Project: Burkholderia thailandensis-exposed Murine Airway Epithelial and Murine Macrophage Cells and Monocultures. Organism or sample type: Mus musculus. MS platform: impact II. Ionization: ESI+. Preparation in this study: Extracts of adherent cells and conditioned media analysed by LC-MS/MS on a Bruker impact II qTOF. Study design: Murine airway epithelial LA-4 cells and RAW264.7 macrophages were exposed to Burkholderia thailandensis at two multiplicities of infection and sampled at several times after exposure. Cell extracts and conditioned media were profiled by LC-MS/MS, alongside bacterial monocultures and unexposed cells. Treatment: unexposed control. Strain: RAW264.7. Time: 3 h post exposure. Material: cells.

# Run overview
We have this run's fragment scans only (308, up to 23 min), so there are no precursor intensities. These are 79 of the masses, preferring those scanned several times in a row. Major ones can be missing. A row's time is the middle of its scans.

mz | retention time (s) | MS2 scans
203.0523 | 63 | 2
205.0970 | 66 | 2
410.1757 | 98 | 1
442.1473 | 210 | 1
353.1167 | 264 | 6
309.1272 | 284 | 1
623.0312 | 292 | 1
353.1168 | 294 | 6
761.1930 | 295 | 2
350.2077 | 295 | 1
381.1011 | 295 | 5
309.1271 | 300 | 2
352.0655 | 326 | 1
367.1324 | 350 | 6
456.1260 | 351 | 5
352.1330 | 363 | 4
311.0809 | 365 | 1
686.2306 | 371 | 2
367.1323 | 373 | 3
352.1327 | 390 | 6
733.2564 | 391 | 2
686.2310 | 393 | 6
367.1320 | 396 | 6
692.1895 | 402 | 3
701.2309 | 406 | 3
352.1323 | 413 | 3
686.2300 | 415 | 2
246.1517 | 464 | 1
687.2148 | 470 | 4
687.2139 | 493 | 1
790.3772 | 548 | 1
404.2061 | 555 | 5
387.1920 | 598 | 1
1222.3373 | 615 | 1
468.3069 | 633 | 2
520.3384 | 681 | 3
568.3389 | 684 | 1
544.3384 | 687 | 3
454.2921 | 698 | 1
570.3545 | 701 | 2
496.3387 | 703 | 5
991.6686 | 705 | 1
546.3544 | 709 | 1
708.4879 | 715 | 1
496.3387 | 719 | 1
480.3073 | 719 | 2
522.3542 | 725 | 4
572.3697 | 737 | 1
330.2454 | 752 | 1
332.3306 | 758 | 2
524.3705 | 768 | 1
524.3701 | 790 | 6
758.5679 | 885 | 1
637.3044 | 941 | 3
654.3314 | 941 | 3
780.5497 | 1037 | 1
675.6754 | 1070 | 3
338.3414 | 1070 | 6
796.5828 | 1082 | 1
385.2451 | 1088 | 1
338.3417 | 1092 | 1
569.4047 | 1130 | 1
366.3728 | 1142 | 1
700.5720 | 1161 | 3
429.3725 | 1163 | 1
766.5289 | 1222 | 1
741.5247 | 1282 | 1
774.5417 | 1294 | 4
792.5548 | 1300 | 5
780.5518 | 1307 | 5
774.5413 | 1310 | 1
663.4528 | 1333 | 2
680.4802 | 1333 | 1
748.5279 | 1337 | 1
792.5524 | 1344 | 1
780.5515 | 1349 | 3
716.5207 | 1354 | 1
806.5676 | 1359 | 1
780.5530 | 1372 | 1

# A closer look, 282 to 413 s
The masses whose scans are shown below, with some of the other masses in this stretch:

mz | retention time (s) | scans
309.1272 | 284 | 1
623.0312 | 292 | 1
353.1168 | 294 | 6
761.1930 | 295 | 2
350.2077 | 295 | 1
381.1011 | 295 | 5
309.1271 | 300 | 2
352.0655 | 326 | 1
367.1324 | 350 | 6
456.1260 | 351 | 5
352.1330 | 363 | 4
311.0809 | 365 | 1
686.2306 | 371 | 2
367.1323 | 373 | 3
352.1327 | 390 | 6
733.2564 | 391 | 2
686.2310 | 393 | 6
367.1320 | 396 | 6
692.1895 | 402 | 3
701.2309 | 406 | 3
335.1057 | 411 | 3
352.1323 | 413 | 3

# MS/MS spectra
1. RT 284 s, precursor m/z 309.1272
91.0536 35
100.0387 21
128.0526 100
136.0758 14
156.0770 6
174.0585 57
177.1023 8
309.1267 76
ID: Small ions: 100.0387 C4H6NO2+, 91.0536 C7H7+. Commonly read as 91.0536 (benzyl or tropylium), though other structures fit.

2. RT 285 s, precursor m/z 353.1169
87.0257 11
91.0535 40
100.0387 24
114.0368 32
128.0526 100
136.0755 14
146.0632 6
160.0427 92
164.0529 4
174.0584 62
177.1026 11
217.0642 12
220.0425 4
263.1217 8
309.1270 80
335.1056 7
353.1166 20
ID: Small ions: 100.0387 C4H6NO2+, 91.0535 C7H7+. Commonly read as 91.0535 (benzyl or tropylium), though other structures fit.

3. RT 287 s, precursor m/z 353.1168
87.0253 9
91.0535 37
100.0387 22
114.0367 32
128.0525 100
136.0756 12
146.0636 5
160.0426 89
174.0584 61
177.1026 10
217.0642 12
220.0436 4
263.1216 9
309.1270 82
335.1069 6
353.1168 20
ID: Small ions: 100.0387 C4H6NO2+, 91.0535 C7H7+. Commonly read as 91.0535 (benzyl or tropylium), though other structures fit.

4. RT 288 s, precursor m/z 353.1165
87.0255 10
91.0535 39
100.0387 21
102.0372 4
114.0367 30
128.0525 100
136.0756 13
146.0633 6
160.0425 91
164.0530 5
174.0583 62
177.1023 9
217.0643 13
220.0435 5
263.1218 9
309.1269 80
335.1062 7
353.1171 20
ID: Small ions: 100.0387 C4H6NO2+, 91.0535 C7H7+. Commonly read as 91.0535 (benzyl or tropylium), though other structures fit.

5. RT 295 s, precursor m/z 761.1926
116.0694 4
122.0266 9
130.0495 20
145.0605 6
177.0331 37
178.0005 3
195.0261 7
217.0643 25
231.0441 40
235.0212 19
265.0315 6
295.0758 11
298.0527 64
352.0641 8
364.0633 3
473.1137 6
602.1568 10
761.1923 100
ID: Small ions: 130.0495 C5H8NO3+, 116.0694 C5H10NO2+.

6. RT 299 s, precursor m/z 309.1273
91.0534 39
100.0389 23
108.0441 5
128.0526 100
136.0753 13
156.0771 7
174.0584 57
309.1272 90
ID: Small ions: 136.0753 C8H10NO+, 108.0441 C6H6NO+, 100.0389 C4H6NO2+, 91.0534 C7H7+. Commonly read as 91.0534 (benzyl or tropylium), though other structures fit.

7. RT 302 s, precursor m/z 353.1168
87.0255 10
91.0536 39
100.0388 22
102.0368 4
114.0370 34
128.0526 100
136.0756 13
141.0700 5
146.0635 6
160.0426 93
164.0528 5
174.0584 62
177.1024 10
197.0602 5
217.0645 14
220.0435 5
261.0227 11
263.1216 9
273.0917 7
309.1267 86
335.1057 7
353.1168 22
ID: Tentative composition C16H21N2O5S+. Another ion of the same compound would help confirm this.

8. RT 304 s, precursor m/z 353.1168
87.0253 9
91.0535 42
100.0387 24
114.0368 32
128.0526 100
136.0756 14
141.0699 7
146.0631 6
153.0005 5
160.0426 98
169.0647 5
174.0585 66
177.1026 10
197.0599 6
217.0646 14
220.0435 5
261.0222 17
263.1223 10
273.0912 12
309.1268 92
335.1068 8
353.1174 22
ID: Mass differences fit CO2 to 309.1268. Small ions: 100.0387 C4H6NO2+, 91.0535 C7H7+. Commonly read as 91.0535 (benzyl or tropylium), though other structures fit.

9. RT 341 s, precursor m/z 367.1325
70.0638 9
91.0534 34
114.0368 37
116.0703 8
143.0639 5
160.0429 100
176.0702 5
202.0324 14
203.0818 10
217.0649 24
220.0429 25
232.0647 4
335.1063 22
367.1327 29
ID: Ion formula C17H23N2O5S+; adduct and structure open. A better scan would help confirm this.

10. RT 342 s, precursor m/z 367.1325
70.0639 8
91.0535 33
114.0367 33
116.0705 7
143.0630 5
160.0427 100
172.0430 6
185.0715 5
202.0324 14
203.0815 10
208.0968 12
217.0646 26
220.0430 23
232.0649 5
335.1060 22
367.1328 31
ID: Tentative composition C17H23N2O5S+. A better scan would help confirm this.

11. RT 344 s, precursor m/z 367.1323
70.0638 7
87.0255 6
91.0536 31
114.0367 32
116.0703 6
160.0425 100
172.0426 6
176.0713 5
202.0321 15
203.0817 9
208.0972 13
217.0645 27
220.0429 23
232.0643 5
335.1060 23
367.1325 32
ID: Tentative composition C17H23N2O5S+. A better scan would help confirm this.
Ranked candidates for C17H22N2O5S [M+H]+: COC(=O)C(NC(=O)Cc1ccccc1)C1NC(C(=O)O)C(C)(C)S1: 41% | other: 59%
Annotated peaks: 367.1325 C17H23N2O5S+ precursor | 208.0972 C14H12N2+• | 160.0425 C6H10NO2S+ | 116.0703 C5H10NO2+ | 114.0367 C5H8NS+ | 91.0536 C7H7+ | 87.0255 C4H7S+ | 70.0638 C4H8N+

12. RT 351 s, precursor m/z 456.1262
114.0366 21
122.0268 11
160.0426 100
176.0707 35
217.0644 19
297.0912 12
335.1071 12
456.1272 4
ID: Ion formula C19H26N3O6S2+; adduct and structure open.

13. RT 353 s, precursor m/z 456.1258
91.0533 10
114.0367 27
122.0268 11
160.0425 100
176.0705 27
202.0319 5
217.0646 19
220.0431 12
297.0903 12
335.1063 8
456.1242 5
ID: Tentatively benzylpenicilloyl-cysteine, CC1(C)SC(C(NC(=O)Cc2ccccc2)C(=O)NC(CS)C(=O)O)NC1C(=O)O or a related isomer (C19H25N3O6S2, [M+H]+). Likely class: Carboxylic acids and derivatives.
Annotated peaks: 456.1242 C19H26N3O6S2+ precursor | 335.1063 C13H23N2O4S2+ (C6H3NO2 lost) | 297.0903 C16H15N3OS+• | 217.0646 C11H11N3S+• | 160.0425 C6H10NO2S+ | 122.0268 C3H8NO2S+ | 114.0367 C5H8NS+ | 91.0533 C7H7+

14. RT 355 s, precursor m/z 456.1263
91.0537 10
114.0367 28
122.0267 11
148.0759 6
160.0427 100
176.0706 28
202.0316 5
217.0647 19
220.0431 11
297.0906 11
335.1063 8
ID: Ion formula C19H26N3O6S2+; adduct and structure open.

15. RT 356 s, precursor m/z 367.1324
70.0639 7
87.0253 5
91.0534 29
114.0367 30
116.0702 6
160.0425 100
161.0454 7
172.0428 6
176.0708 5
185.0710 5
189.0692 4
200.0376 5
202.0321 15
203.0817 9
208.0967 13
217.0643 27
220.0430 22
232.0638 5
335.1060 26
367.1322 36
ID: [M+H]+ of C17H22N2O5S; best candidate, uncertain: COC(=O)C(NC(=O)Cc1ccccc1)C1NC(C(=O)O)C(C)(C)S1. A better scan would help confirm this.
Ranked candidates for C17H22N2O5S [M+H]+: COC(=O)C(NC(=O)Cc1ccccc1)C1NC(C(=O)O)C(C)(C)S1: 61% | other: 39%
Annotated peaks: 367.1322 C17H23N2O5S+ precursor | 189.0692 C15H9+ | 160.0425 C6H10NO2S+ | 116.0702 C5H10NO2+ | 114.0367 C5H8NS+ | 91.0534 C7H7+ | 87.0253 C4H7S+ | 70.0639 C4H8N+

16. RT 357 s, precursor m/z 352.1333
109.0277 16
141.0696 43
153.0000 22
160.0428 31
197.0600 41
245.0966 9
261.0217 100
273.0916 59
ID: Ion formula C16H22N3O4S+; adduct and structure open. A better scan would help confirm this.

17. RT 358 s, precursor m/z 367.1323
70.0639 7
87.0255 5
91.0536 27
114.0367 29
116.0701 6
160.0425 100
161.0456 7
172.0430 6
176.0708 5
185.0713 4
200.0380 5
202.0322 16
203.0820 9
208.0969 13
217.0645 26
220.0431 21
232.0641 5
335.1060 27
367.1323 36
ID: [M+H]+ of C17H22N2O5S; best candidate, uncertain: COC(=O)C(NC(=O)Cc1ccccc1)C1NC(C(=O)O)C(C)(C)S1. Likely class: Carboxylic acids and derivatives. A better scan would help confirm this.
Ranked candidates for C17H22N2O5S [M+H]+: COC(=O)C(NC(=O)Cc1ccccc1)C1NC(C(=O)O)C(C)(C)S1: 59% | other: 41%
Annotated peaks: 367.1323 C17H23N2O5S+ precursor | 160.0425 C6H10NO2S+ | 116.0701 C5H10NO2+ | 114.0367 C5H8NS+ | 91.0536 C7H7+ | 87.0255 C4H7S+ | 70.0639 C4H8N+

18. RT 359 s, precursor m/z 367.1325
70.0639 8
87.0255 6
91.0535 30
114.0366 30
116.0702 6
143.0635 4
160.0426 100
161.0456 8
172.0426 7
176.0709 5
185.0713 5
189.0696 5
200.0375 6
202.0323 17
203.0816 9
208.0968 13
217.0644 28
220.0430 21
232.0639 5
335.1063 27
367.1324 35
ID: Tentative composition C17H23N2O5S+. A better scan would help confirm this.

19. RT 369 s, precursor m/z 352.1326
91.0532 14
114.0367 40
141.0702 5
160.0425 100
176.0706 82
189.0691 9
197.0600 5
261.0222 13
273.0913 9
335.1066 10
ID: Tentatively Penicillin G, CC1(C)SC2C(NC(=O)Cc3ccccc3)C(=O)N2C1C(=O)O or a related isomer (C16H18N2O4S, [M+NH4]+). A better scan would help confirm this.
Annotated peaks: 189.0691 C15H9+ | 160.0425 C6H10NO2S+ (C10H12N2O2 lost) | 114.0367 C5H8NS+ | 91.0532 C7H7+

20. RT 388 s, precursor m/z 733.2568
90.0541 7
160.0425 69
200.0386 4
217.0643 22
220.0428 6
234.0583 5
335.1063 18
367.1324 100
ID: Ion formula C34H45N4O10S2+; adduct and structure open. Likely class: Carboxylic acids and derivatives.
Annotated peaks: 234.0583 C8H12NO7+ | 220.0428 C7H10NO7+ | 217.0643 C4H13N2O8+ | 160.0425 C6H10NO2S+ | 90.0541 C3H8NO2+

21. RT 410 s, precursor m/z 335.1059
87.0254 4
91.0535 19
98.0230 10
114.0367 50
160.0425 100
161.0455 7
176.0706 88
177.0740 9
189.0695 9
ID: Tentative composition C16H19N2O4S+. A better scan would help confirm this.
Annotated peaks: 189.0695 C15H9+ | 160.0425 C6H10NO2S+ (C10H9NO2 lost) | 114.0367 C5H8NS+ | 98.0230 C4H4NO2+ | 91.0535 C7H7+ | 87.0254 C4H7S+

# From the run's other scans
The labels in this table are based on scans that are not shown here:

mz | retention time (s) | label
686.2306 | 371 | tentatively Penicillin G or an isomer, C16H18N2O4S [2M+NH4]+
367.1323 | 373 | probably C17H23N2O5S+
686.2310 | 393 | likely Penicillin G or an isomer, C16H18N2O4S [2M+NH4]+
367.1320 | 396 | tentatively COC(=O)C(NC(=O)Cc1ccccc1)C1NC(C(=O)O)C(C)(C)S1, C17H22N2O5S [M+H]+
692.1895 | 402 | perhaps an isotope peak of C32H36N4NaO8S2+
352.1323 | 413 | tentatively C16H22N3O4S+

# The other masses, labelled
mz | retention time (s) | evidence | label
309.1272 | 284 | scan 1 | unassigned
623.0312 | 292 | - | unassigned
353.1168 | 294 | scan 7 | tentatively C16H21N2O5S+
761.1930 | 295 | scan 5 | unassigned
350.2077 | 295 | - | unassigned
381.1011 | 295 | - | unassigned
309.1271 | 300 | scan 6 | unassigned
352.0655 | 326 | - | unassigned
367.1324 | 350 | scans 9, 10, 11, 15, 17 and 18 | tentatively COC(=O)C(NC(=O)Cc1ccccc1)C1NC(C(=O)O)C(C)(C)S1, C17H22N2O5S [M+H]+
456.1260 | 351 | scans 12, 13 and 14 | tentatively benzylpenicilloyl-cysteine or an isomer, C19H25N3O6S2 [M+H]+
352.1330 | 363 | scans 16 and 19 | tentatively Penicillin G or an isomer, C16H18N2O4S [M+NH4]+
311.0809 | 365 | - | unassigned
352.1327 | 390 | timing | probably [M+NH4]+ of the molecule that gives 686.2310 (likely Penicillin G or an isomer)
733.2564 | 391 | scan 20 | C34H45N4O10S2+
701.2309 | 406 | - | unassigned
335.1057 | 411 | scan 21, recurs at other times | tentatively C16H19N2O4S+ (perhaps background, or a peak's tail)

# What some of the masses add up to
- At 393 s, 2 masses probably come from one molecule, likely Penicillin G or an isomer (C16H18N2O4S): 686.2310 [2M+NH4]+ and 352.1327 [M+NH4]+.